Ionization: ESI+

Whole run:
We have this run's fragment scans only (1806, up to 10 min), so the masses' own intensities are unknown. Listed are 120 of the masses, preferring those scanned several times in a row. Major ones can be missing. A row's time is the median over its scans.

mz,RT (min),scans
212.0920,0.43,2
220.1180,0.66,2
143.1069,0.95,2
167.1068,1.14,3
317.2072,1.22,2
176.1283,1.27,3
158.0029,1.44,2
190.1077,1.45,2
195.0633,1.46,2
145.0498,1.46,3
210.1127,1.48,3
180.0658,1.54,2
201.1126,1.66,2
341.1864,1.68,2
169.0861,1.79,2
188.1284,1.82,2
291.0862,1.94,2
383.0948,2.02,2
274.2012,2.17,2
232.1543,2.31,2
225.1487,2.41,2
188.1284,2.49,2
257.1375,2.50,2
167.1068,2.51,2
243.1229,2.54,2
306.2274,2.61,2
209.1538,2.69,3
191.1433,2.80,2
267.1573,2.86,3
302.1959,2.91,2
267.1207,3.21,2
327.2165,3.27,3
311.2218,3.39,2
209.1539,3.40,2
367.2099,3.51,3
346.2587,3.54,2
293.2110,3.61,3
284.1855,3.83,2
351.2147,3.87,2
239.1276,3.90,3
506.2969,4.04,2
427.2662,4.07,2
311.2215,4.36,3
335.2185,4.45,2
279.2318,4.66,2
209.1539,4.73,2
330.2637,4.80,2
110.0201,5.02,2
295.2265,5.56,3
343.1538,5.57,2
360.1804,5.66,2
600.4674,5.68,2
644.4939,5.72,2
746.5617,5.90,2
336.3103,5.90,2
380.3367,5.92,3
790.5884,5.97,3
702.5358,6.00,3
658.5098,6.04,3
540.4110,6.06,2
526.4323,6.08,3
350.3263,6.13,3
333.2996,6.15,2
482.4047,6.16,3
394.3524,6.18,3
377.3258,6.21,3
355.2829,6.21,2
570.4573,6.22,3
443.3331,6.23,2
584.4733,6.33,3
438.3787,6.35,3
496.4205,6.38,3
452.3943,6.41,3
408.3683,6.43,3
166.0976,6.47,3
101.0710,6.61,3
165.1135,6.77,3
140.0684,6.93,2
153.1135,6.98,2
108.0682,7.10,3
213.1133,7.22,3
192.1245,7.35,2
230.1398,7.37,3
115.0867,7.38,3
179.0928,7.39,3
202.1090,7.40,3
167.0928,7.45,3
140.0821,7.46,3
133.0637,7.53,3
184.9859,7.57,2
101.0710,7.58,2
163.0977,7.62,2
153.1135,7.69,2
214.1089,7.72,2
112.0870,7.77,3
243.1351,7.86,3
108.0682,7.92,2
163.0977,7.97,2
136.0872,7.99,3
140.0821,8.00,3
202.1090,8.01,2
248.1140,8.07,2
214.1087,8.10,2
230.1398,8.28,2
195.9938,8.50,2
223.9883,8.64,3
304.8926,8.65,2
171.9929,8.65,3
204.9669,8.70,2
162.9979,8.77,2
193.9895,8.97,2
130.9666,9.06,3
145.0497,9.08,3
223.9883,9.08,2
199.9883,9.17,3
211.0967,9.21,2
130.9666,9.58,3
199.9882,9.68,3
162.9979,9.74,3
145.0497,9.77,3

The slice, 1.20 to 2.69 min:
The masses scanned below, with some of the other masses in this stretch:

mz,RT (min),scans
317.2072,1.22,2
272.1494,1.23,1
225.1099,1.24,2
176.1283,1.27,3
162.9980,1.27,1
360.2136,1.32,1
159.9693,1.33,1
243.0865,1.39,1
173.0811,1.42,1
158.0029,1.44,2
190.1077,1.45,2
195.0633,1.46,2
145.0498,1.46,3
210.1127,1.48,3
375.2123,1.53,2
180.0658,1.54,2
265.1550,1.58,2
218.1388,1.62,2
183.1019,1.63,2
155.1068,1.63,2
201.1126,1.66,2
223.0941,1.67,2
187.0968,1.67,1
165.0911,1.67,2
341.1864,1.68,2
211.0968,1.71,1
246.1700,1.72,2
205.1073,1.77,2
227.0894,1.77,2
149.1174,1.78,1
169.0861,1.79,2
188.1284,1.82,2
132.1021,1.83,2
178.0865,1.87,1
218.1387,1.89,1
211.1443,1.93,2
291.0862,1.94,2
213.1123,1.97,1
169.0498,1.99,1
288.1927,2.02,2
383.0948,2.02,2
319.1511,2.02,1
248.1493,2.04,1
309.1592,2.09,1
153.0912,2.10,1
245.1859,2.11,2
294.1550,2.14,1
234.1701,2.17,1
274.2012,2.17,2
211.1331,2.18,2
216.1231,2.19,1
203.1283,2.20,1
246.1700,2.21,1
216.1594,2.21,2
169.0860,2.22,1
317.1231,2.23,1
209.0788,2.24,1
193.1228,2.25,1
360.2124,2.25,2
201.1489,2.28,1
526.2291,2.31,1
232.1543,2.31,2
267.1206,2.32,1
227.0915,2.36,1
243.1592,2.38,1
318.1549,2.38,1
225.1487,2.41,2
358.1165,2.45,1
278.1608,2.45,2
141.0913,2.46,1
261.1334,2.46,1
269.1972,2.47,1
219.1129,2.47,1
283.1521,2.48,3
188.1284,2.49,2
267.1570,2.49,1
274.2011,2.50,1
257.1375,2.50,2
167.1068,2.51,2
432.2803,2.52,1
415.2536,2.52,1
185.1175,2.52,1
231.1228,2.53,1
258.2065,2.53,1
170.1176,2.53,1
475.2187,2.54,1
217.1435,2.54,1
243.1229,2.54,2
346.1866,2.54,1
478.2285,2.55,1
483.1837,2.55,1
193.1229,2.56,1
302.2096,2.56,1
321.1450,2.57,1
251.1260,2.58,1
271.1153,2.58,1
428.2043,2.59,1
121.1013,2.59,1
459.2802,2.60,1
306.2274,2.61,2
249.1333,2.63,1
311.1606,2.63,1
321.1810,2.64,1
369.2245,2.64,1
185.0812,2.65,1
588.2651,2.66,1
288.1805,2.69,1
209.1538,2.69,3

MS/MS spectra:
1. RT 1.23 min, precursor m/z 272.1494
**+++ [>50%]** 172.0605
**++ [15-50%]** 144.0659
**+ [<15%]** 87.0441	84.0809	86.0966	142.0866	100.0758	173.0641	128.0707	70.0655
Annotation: Composition C13H22NO5+; not identified further. Likely class: Carboxylic acids and derivatives.
Peaks: 172.0605 C7H10NO4+; 144.0659 C6H10NO3+; 142.0866 C7H12NO2+; 128.0707 C6H10NO2+; 100.0758 C5H10NO+; 87.0441 C4H7O2+; 86.0966 C5H12N+; 84.0809 C5H10N+; 70.0655 C4H8N+

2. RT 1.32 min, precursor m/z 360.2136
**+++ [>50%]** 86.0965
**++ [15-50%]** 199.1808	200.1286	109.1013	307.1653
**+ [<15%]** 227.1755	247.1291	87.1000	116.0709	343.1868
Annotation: Likely formula C16H29N3O6 ([M+H]+, ion C16H30N3O6+).
Peaks: 343.1868 C16H27N2O6+; 307.1653 C16H23N2O4+; 247.1291 C10H19N2O5+; 227.1755 C12H23N2O2+; 200.1286 C10H18NO3+; 199.1808 C11H23N2O+; 116.0709 C5H10NO2+; 109.1013 C8H13+; 86.0965 C5H12N+

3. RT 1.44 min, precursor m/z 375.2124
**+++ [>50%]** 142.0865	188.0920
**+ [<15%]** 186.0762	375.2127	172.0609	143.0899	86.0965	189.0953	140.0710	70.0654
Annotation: Best ion formula, uncertain: C17H31N2O7+. Another ion of the same compound would help confirm this.
Peaks: 375.2127 C17H31N2O7+ (precursor); 188.0920 C8H14NO4+; 186.0762 C8H12NO4+; 172.0609 C7H10NO4+; 142.0865 C7H12NO2+; 140.0710 C7H10NO2+; 86.0965 C5H12N+; 70.0654 C4H8N+

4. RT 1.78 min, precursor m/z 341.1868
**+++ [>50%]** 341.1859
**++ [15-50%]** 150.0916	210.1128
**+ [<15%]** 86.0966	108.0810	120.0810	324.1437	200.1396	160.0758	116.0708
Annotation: Best ion formula, uncertain: C20H25N2O3+. This scan alone may not settle the call.
Peaks: 341.1859 C20H25N2O3+ (precursor); 210.1128 C11H16NO3+; 160.0758 C10H10NO+; 150.0916 C9H12NO+; 120.0810 C8H10N+; 116.0708 C5H10NO2+; 108.0810 C7H10N+; 86.0966 C5H12N+

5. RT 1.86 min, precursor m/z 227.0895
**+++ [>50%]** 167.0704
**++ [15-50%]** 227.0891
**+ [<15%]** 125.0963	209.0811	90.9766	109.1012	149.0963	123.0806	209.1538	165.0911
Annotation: Likely formula C9H16O5 ([M+Na]+, ion C9H16NaO5+). Another ion of the same compound would help confirm this.
Peaks: 227.0891 C9H16NaO5+ (precursor); 167.0704 C9H11O3+; 125.0963 C8H13O+; 123.0806 C8H11O+; 109.1012 C8H13+

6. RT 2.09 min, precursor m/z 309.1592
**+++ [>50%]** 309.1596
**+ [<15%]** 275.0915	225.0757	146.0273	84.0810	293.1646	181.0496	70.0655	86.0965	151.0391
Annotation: Low-mass fragments fit 86.0965 C5H12N+, 84.0810 C5H10N+, 70.0655 C4H8N+.

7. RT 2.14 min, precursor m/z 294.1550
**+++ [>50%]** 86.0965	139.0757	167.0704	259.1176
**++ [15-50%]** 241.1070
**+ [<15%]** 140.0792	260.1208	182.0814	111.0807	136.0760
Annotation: Composition C12H24NO7+; not identified further.
Peaks: 259.1176 C12H19O6+; 241.1070 C12H17O5+; 182.0814 C9H12NO3+; 167.0704 C9H11O3+; 139.0757 C8H11O2+; 111.0807 C7H11O+

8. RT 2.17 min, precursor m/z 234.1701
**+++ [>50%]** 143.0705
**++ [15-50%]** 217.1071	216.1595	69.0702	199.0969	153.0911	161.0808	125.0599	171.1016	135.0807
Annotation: Composition C11H24NO4+; not identified further.
Peaks: 216.1595 C11H22NO3+; 171.1016 C9H15O3+; 161.0808 C7H13O4+; 153.0911 C9H13O2+; 135.0807 C9H11O+; 125.0599 C7H9O2+; 69.0702 C5H9+

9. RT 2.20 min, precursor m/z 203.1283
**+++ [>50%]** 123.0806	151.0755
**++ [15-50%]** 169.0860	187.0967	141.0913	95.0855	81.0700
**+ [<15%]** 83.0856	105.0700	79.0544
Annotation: Composition C10H19O4+; not identified further.
Peaks: 187.0967 C9H15O4+; 169.0860 C9H13O3+; 151.0755 C9H11O2+; 141.0913 C8H13O2+; 123.0806 C8H11O+; 105.0700 C8H9+; 95.0855 C7H11+; 83.0856 C6H11+; 81.0700 C6H9+; 79.0544 C6H7+

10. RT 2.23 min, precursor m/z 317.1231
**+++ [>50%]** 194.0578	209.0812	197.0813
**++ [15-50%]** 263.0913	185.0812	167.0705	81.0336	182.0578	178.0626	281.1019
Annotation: Best formula C14H20O8 as [M+H]+; not identified further.
Peaks: 281.1019 C14H17O6+; 263.0913 C14H15O5+; 209.0812 C11H13O4+; 197.0813 C10H13O4+; 194.0578 C10H10O4+•; 185.0812 C9H13O4+; 182.0578 C9H10O4+•; 178.0626 C10H10O3+•; 167.0705 C9H11O3+; 81.0336 C5H5O+

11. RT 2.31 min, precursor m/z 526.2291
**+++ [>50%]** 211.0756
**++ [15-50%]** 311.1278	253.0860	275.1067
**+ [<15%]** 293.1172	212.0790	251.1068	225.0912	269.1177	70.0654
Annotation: Likely formula C25H32O11 ([M+NH4]+, ion C25H36NO11+). Likely class: Diarylheptanoids.
Peaks: 275.1067 C19H15O2+; 269.1177 C17H17O3+; 253.0860 C16H13O3+; 251.1068 C17H15O2+; 225.0912 C15H13O2+; 211.0756 C14H11O2+

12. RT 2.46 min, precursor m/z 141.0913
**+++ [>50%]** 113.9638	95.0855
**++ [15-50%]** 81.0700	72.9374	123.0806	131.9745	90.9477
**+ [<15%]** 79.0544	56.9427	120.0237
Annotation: Composition C8H13O2+; not identified further. Much of the strong signal is not assigned to this ion.

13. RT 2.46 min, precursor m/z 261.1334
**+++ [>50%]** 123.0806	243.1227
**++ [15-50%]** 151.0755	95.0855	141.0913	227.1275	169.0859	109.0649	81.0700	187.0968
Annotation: Likely formula C12H20O6 ([M+H]+, ion C12H21O6+).
Peaks: 243.1227 C12H19O5+; 187.0968 C9H15O4+; 169.0859 C9H13O3+; 151.0755 C9H11O2+; 141.0913 C8H13O2+; 123.0806 C8H11O+; 109.0649 C7H9O+; 95.0855 C7H11+; 81.0700 C6H9+

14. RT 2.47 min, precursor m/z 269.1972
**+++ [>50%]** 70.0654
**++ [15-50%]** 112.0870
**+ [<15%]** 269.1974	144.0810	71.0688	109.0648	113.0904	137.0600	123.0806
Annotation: Best ion formula, uncertain: C13H25N4O2+.
Peaks: 269.1974 C13H25N4O2+ (precursor); 144.0810 C10H10N+; 112.0870 C5H10N3+; 70.0654 C4H8N+

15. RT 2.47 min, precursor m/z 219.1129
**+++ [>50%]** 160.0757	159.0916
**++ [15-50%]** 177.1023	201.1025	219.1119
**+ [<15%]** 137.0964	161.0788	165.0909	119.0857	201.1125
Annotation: Likely formula C12H14N2O2 ([M+H]+, ion C12H15N2O2+). Likely class: Indoles and derivatives.
Peaks: 219.1119 C12H15N2O2+ (precursor); 201.1025 C12H13N2O+; 177.1023 C10H13N2O+; 165.0909 C10H13O2+; 160.0757 C10H10NO+; 159.0916 C10H11N2+; 137.0964 C9H13O+; 119.0857 C9H11+
Structure candidates for C12H14N2O2 [M+H]+, most likely first: 22% N-Acetylserotonin, CC(=O)NCCc1c[nH]c2ccc(O)cc12; 5% CC(=O)N1c2ccccc2C2(O)CCNC12; 5% N-[2-(2-oxo-1,3-dihydroindol-3-yl)ethyl]acetamide, CC(=O)NCCC1C(=O)Nc2ccccc21; 4% 3a-acetoxyl-1,2,3,3a,8,8a-hexahydropyrrolo-[2,3-b]indol, CC(=O)OC12CCNC1Nc1ccccc12; 64% other

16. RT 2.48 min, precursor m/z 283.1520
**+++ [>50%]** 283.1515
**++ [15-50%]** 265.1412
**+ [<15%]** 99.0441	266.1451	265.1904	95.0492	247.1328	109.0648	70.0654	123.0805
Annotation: Mass differences fit H2O to 265.1412. Low-mass fragments fit 109.0648 C7H9O+, 99.0441 C5H7O2+, 95.0492 C6H7O+, 70.0654 C4H8N+.

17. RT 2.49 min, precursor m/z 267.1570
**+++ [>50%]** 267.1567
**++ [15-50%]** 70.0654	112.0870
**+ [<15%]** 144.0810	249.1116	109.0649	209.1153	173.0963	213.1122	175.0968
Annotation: Low-mass fragments fit 144.0810 C10H10N+, 112.0870 C5H10N3+, 70.0654 C4H8N+.

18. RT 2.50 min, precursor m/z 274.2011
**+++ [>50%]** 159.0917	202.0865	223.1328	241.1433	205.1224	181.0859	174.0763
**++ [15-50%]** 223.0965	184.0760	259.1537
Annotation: Low-mass fragments fit 174.0763 C7H12NO4+, 159.0917 C10H11N2+.

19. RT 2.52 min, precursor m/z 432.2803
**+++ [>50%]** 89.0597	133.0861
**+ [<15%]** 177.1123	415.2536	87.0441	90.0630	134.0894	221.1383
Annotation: [M+NH4]+ of C18H38O10, probably Nonaethylene glycol, OCCOCCOCCOCCOCCOCCOCCOCCOCCO. Likely class: Organooxygen compounds.
Peaks: 415.2536 C18H39O10+; 177.1123 C8H17O4+ from *CCOCCOCCOCCO; 133.0861 C6H13O3+ from *CCOCCOCCO; 89.0597 C4H9O2+ from *CCOCCO; 87.0441 C4H7O2+
Structure candidates for C18H38O10 [M+NH4]+, most likely first: 88% Nonaethylene glycol, OCCOCCOCCOCCOCCOCCOCCOCCOCCO; 12% other

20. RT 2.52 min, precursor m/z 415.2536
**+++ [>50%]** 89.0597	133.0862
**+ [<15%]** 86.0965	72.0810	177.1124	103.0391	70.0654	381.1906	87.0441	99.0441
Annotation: Comes out with scan 19, and together they fit one molecule, C18H38O10, as [M+NH4]+ there and [M+H]+ here. From this scan alone: Low-mass fragments fit 133.0862 C6H13O3+, 103.0391 C4H7O3+, 99.0441 C5H7O2+, 89.0597 C4H9O2+, 87.0441 C4H7O2+, 86.0965 C5H12N+, 72.0810 C4H10N+, 70.0654 C4H8N+.

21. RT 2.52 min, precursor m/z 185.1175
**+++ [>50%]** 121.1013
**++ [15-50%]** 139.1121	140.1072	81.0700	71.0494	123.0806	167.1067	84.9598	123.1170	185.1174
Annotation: Likely formula C10H16O3 ([M+H]+, ion C10H17O3+).
Peaks: 185.1174 C10H17O3+ (precursor); 167.1067 C10H15O2+; 139.1121 C9H15O+; 123.1170 C9H15+; 123.0806 C8H11O+; 121.1013 C9H13+; 81.0700 C6H9+; 71.0494 C4H7O+

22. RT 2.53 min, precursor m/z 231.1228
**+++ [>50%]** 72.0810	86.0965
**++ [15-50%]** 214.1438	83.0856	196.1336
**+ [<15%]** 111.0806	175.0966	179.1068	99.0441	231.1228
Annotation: Low-mass fragments fit 111.0806 C7H11O+, 99.0441 C5H7O2+, 86.0965 C5H12N+, 83.0856 C6H11+, 72.0810 C4H10N+.

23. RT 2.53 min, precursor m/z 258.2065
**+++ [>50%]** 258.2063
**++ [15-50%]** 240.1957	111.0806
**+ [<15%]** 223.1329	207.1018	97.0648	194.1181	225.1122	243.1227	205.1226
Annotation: Likely formula C14H27NO3 ([M+H]+, ion C14H28NO3+).
Peaks: 258.2063 C14H28NO3+ (precursor); 240.1957 C14H26NO2+; 111.0806 C7H11O+; 97.0648 C6H9O+

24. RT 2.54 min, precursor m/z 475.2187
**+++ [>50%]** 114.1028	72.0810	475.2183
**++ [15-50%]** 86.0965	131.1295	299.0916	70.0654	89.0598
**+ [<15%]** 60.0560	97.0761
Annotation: Likely formula C23H30N4O7 ([M+H]+, ion C23H31N4O7+).
Peaks: 475.2183 C23H31N4O7+ (precursor); 299.0916 C17H15O5+; 131.1295 C5H15N4+; 114.1028 C5H12N3+; 97.0761 C5H9N2+; 89.0598 C4H9O2+; 86.0965 C5H12N+; 72.0810 C4H10N+; 70.0654 C4H8N+

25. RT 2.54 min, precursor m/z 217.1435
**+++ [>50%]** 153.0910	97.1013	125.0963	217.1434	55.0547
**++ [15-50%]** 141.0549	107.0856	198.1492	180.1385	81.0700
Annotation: Tentatively the lipid MG 8:1 (C11H20O4, [M+H]+).
Peaks: 217.1434 C11H21O4+ (precursor); 153.0910 C9H13O2+; 125.0963 C8H13O+; 107.0856 C8H11+; 97.1013 C7H13+; 81.0700 C6H9+; 55.0547 C4H7+

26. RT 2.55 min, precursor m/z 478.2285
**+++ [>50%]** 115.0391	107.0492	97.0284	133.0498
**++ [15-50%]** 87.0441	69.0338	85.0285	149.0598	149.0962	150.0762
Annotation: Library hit: OC1(CO)COC(OCC2OC(OC(C)CCc3ccc(O)cc3)C(O)C(O)C2O)C1O; C21H32O11; [M+NH4]+. No standard was run, so an isomer is possible. (Fatty Acyls).
Peaks: 150.0762 C5H12NO4+; 149.0962 C10H13O+; 149.0598 C9H9O2+; 133.0498 C5H9O4+; 115.0391 C5H7O3+; 107.0492 C7H7O+; 97.0284 C5H5O2+; 87.0441 C4H7O2+; 85.0285 C4H5O2+; 69.0338 C4H5O+

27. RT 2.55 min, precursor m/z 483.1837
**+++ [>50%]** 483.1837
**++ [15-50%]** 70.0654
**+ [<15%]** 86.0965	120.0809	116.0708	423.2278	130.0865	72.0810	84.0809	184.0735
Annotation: Elutes with scan 26, and together they fit one molecule, C21H32O11, as [M+NH4]+ there and [M+Na]+ here. Going by this scan only: Low-mass fragments fit 130.0865 C6H12NO2+, 120.0809 C8H10N+, 116.0708 C5H10NO2+, 86.0965 C5H12N+, 84.0809 C5H10N+, 72.0810 C4H10N+, 70.0654 C4H8N+.

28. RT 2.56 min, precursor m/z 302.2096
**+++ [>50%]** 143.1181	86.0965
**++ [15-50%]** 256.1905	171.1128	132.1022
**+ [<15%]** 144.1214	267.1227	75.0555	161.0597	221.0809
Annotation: Best ion formula, uncertain: C14H28N3O4+.
Peaks: 171.1128 C8H15N2O2+; 161.0597 C10H9O2+; 143.1181 C7H15N2O+; 132.1022 C6H14NO2+; 86.0965 C5H12N+; 75.0555 C2H7N2O+

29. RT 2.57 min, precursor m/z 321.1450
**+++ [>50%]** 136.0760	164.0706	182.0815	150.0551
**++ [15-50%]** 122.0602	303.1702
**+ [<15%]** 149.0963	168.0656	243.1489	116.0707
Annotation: Best ion formula, uncertain: C16H21N2O5+. The call may need more than this one scan.
Peaks: 243.1489 C15H19N2O+; 182.0815 C9H12NO3+; 168.0656 C8H10NO3+; 164.0706 C9H10NO2+; 150.0551 C8H8NO2+; 149.0963 C10H13O+; 136.0760 C8H10NO+; 122.0602 C7H8NO+; 116.0707 C5H10NO2+

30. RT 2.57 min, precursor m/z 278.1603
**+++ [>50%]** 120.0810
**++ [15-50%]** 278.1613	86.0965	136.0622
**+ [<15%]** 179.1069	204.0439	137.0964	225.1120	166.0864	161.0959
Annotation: Appears at about the same time as scan 13, and together they fit one molecule, C12H20O6, as [M+H]+ there and [M+NH4]+ here. The ion is then C12H24NO6+.
Peaks: 278.1613 C12H24NO6+ (precursor); 225.1120 C12H17O4+; 179.1069 C11H15O2+; 166.0864 C9H12NO2+; 161.0959 C11H13O+; 137.0964 C9H13O+; 120.0810 C8H10N+; 86.0965 C5H12N+

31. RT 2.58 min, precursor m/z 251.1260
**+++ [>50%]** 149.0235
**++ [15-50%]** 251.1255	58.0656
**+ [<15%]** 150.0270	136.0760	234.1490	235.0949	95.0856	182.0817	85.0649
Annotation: Best ion formula, uncertain: C12H20NaO4+. This scan alone may not settle the call. Much of the strong signal is not assigned to this ion.

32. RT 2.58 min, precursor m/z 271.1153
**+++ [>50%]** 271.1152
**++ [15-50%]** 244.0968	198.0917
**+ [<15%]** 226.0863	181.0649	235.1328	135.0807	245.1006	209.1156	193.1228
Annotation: Composition C11H20NaO6+; not identified further. Another ion of the same compound would help confirm this.

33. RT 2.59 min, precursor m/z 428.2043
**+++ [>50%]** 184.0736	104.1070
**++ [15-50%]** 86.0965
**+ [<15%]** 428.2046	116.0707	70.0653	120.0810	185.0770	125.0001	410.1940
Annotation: Likely the lipid LPC 9:1;O2 (C17H34NO9P, [M+H]+).
Peaks: 428.2046 C17H35NO9P+ (precursor); 410.1940 C17H33NO8P+; 184.0736 C5H15NO4P+; 125.0001 C2H6O4P+; 120.0810 C8H10N+; 116.0707 C5H10NO2+; 104.1070 C5H14NO+; 86.0965 C5H12N+; 70.0653 C4H8N+

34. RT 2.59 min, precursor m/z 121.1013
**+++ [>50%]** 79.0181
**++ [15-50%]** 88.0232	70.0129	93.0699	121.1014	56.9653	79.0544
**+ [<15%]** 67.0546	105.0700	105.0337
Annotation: Composition C9H13+; not identified further. This scan alone may not settle the call. Much of the strong signal is not assigned to this ion.

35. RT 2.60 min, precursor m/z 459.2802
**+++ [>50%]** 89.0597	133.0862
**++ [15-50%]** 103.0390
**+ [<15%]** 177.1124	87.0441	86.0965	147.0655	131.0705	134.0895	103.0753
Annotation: [M+H]+ of C20H42O11, probably decaethylene glycol, OCCOCCOCCOCCOCCOCCOCCOCCOCCOCCO. Likely class: Organooxygen compounds.
Peaks: 177.1124 C8H17O4+ from *CCOCCOCCOCCO; 147.0655 C6H11O4+; 133.0862 C6H13O3+ from *CCOCCOCCO; 103.0390 C4H7O3+; 89.0597 C4H9O2+ from *CCOCCO; 87.0441 C4H7O2+
Structure candidates for C20H42O11 [M+H]+, most likely first: 79% decaethylene glycol, OCCOCCOCCOCCOCCOCCOCCOCCOCCOCCO; 21% other

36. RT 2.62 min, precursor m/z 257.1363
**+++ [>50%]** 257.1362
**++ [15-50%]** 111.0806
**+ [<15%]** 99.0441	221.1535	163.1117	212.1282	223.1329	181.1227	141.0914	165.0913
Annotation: Best ion formula, uncertain: C11H22NaO5+. Another ion of the same compound would help confirm this.
Peaks: 257.1362 C11H22NaO5+ (precursor); 181.1227 C11H17O2+; 165.0913 C10H13O2+; 163.1117 C11H15O+; 141.0914 C8H13O2+; 111.0806 C7H11O+; 99.0441 C5H7O2+

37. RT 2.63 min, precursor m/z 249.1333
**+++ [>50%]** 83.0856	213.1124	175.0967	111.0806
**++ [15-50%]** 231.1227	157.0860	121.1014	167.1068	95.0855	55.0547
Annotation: Tentatively the lipid MG 8:1;O2 (C11H20O6, [M+H]+).
Peaks: 231.1227 C11H19O5+; 213.1124 C11H17O4+; 175.0967 C8H15O4+; 167.1068 C10H15O2+; 157.0860 C8H13O3+; 121.1014 C9H13+; 111.0806 C7H11O+; 95.0855 C7H11+; 83.0856 C6H11+; 55.0547 C4H7+

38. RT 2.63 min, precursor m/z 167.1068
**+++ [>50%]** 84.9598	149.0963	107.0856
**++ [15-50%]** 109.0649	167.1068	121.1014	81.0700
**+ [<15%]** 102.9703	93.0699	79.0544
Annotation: Appears at about the same time as scan 21, and together they fit one molecule, C10H16O3, as [M+H]+ there and [M+H-H2O]+ here. The ion is then C10H15O2+.
Peaks: 167.1068 C10H15O2+ (precursor); 149.0963 C10H13O+; 121.1014 C9H13+; 109.0649 C7H9O+; 107.0856 C8H11+; 93.0699 C7H9+; 81.0700 C6H9+; 79.0544 C6H7+

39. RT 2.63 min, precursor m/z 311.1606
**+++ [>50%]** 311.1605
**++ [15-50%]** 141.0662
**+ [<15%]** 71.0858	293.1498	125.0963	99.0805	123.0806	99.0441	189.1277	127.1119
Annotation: Likely formula C15H22N2O5 ([M+H]+, ion C15H23N2O5+). This scan alone may not settle the call.
Peaks: 311.1605 C15H23N2O5+ (precursor); 293.1498 C15H21N2O4+; 189.1277 C13H17O+; 141.0662 C6H9N2O2+; 127.1119 C8H15O+; 125.0963 C8H13O+; 123.0806 C8H11O+; 99.0805 C6H11O+; 99.0441 C5H7O2+; 71.0858 C5H11+

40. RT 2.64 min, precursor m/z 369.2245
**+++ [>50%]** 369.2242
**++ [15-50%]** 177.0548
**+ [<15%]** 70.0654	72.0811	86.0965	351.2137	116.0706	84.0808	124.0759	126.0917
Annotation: Mass differences fit H2O to 351.2137. Low-mass fragments fit 126.0917 C7H12NO+, 124.0759 C7H10NO+, 116.0706 C5H10NO2+, 86.0965 C5H12N+, 84.0808 C5H10N+, 72.0811 C4H10N+, 70.0654 C4H8N+.

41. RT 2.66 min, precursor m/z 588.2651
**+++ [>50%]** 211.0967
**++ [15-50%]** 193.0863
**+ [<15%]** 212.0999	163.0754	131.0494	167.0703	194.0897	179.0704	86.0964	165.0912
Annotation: [M+NH4]+ of C27H38O13; a weak lead is COc1cc(C(O)C(CO)Oc2c(OC)cc(CCCO)cc2OC)ccc1OC1OC(CO)C(O)C(O)C1O or something close to it. Likely class: Lignan glycosides.
Peaks: 211.0967 C11H15O4+; 193.0863 C11H13O3+; 179.0704 C10H11O3+; 167.0703 C9H11O3+; 163.0754 C10H11O2+; 131.0494 C9H7O+

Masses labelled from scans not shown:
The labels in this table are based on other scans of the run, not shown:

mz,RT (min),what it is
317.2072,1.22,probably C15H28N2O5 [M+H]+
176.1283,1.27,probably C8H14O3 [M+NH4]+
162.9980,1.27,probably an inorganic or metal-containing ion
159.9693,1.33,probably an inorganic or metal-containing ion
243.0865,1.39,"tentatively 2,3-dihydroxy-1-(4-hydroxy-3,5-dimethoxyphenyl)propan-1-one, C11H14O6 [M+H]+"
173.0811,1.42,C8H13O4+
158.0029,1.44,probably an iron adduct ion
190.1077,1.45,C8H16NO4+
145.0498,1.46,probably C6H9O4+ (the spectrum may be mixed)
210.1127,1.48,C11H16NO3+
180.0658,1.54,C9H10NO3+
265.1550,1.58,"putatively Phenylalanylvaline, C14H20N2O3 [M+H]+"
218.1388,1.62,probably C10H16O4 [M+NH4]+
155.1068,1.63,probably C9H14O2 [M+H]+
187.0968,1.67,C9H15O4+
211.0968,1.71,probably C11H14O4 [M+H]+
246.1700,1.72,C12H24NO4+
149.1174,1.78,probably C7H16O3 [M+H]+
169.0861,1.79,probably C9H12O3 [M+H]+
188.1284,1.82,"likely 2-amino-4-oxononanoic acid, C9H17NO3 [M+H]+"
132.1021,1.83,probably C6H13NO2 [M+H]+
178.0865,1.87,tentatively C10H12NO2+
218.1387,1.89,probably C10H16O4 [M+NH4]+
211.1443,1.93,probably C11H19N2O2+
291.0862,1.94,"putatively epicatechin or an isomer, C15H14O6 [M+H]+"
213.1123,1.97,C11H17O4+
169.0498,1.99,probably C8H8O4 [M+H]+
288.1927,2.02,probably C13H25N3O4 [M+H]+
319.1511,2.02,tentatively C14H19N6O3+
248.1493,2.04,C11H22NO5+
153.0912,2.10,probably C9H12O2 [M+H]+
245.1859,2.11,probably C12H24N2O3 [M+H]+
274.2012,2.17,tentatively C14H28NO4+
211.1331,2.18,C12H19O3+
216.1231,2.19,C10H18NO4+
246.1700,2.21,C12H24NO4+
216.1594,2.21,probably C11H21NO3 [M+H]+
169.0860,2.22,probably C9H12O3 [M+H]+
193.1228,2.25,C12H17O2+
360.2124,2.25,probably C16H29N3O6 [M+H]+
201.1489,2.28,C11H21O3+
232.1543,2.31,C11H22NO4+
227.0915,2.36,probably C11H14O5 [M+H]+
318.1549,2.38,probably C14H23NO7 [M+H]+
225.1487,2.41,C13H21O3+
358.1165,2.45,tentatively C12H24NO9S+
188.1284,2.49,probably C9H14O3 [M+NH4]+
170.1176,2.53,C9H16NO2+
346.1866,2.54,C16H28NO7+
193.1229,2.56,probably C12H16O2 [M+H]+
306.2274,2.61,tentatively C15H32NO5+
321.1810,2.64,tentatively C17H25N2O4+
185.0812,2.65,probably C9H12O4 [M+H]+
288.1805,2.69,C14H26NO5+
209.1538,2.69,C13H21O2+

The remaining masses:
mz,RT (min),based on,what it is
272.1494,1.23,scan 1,C13H22NO5+
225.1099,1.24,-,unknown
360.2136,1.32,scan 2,probably C16H29N3O6 [M+H]+
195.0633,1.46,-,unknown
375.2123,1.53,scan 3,tentatively C17H31N2O7+
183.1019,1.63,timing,probably [M+H-H2O]+ of the molecule that gives 218.1388 (C10H16O4)
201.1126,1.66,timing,probably [M+H]+ of the molecule that gives 218.1388 (C10H16O4)
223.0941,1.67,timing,probably [M+Na]+ of the molecule that gives 218.1388 (C10H16O4)
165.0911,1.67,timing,probably [M+H-2H2O]+ of the molecule that gives 218.1388 (C10H16O4)
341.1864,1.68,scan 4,tentatively C20H25N2O3+
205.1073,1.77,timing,probably [M+H]+ of the molecule that gives 227.0894 (C9H16O5)
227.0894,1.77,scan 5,probably C9H16O5 [M+Na]+
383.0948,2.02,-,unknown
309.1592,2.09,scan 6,unknown
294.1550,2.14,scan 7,C12H24NO7+
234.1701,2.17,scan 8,C11H24NO4+
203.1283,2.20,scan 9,C10H19O4+
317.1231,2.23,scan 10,probably C14H20O8 [M+H]+
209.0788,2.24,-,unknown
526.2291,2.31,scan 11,probably C25H32O11 [M+NH4]+
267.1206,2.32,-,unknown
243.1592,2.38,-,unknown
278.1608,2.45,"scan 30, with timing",probably [M+NH4]+ of the molecule that gives 261.1334 (C12H20O6)
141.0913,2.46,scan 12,probably C8H13O2+ (the spectrum may be mixed)
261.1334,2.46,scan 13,probably C12H20O6 [M+H]+
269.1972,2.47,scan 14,tentatively C13H25N4O2+
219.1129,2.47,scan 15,probably C12H14N2O2 [M+H]+
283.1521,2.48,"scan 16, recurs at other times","unknown (perhaps background, or a peak's tail)"
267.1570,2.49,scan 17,unknown
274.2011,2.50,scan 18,unknown
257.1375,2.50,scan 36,tentatively C11H22NaO5+
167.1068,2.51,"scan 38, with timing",probably [M+H-H2O]+ of the molecule that gives 185.1175 (C10H16O3)
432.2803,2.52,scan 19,"likely Nonaethylene glycol, C18H38O10 [M+NH4]+, usually a lab contaminant"
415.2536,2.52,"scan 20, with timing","probably [M+H]+ of the molecule that gives 432.2803 (likely Nonaethylene glycol), usually a lab contaminant"
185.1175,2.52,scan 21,probably C10H16O3 [M+H]+
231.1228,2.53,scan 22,unknown
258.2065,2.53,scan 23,probably C14H27NO3 [M+H]+
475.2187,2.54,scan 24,probably C23H30N4O7 [M+H]+
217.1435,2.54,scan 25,"tentatively MG 8:1, C11H20O4 [M+H]+"
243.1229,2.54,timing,probably [M+H-H2O]+ of the molecule that gives 261.1334 (C12H20O6)
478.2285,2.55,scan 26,"putatively CC(CCc1ccc(O)cc1)OC1OC(COC2OCC(O)(CO)C2O)C(O)C(O)C1O or an isomer, C21H32O11 [M+NH4]+"
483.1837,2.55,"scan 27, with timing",probably [M+Na]+ of the molecule that gives 478.2285 (C21H32O11)
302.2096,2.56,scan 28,tentatively C14H28N3O4+
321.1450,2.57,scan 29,tentatively C16H21N2O5+
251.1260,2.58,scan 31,tentatively C12H20NaO4+ (the spectrum may be mixed)
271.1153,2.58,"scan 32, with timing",probably [M+Na]+ of the molecule that gives 249.1333 (tentatively MG 8:1;O2)
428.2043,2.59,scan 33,"likely LPC 9:1;O2, C17H34NO9P [M+H]+"
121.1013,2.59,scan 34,probably C9H13+ (the spectrum may be mixed)
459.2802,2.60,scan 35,"likely decaethylene glycol, C20H42O11 [M+H]+, usually a lab contaminant"
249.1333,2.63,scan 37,"tentatively MG 8:1;O2, C11H20O6 [M+H]+"
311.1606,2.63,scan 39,probably C15H22N2O5 [M+H]+
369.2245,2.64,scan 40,unknown
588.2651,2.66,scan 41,"tentatively COc1cc(C(O)C(CO)Oc2c(OC)cc(CCCO)cc2OC)ccc1OC1OC(CO)C(O)C(O)C1O or an isomer, C27H38O13 [M+NH4]+"

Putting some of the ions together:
- At 1.62 min, 5 masses probably come from one molecule, C10H16O4: 218.1388 [M+NH4]+, 201.1126 [M+H]+, 223.0941 [M+Na]+, 183.1019 [M+H-H2O]+ and 165.0911 [M+H-2H2O]+.
- At 1.77 min, 2 masses probably come from one molecule, C9H16O5: 227.0894 [M+Na]+ and 205.1073 [M+H]+.
- At 2.46 min, 3 masses probably come from one molecule, C12H20O6: 261.1334 [M+H]+, 278.1608 [M+NH4]+ and 243.1229 [M+H-H2O]+.
- At 2.52 min, 2 masses probably come from one molecule, likely Nonaethylene glycol (C18H38O10), usually a lab contaminant: 432.2803 [M+NH4]+ and 415.2536 [M+H]+.
- At 2.52 min, 2 masses probably come from one molecule, C10H16O3: 185.1175 [M+H]+ and 167.1068 [M+H-H2O]+.
- At 2.55 min, 2 masses probably come from one molecule, putatively CC(CCc1ccc(O)cc1)OC1OC(COC2OCC(O)(CO)C2O)C(O)C(O)C1O or an isomer (C21H32O11): 478.2285 [M+NH4]+ and 483.1837 [M+Na]+.
- At 2.63 min, 2 masses probably come from one molecule, tentatively MG 8:1;O2 (C11H20O6): 249.1333 [M+H]+ and 271.1153 [M+Na]+.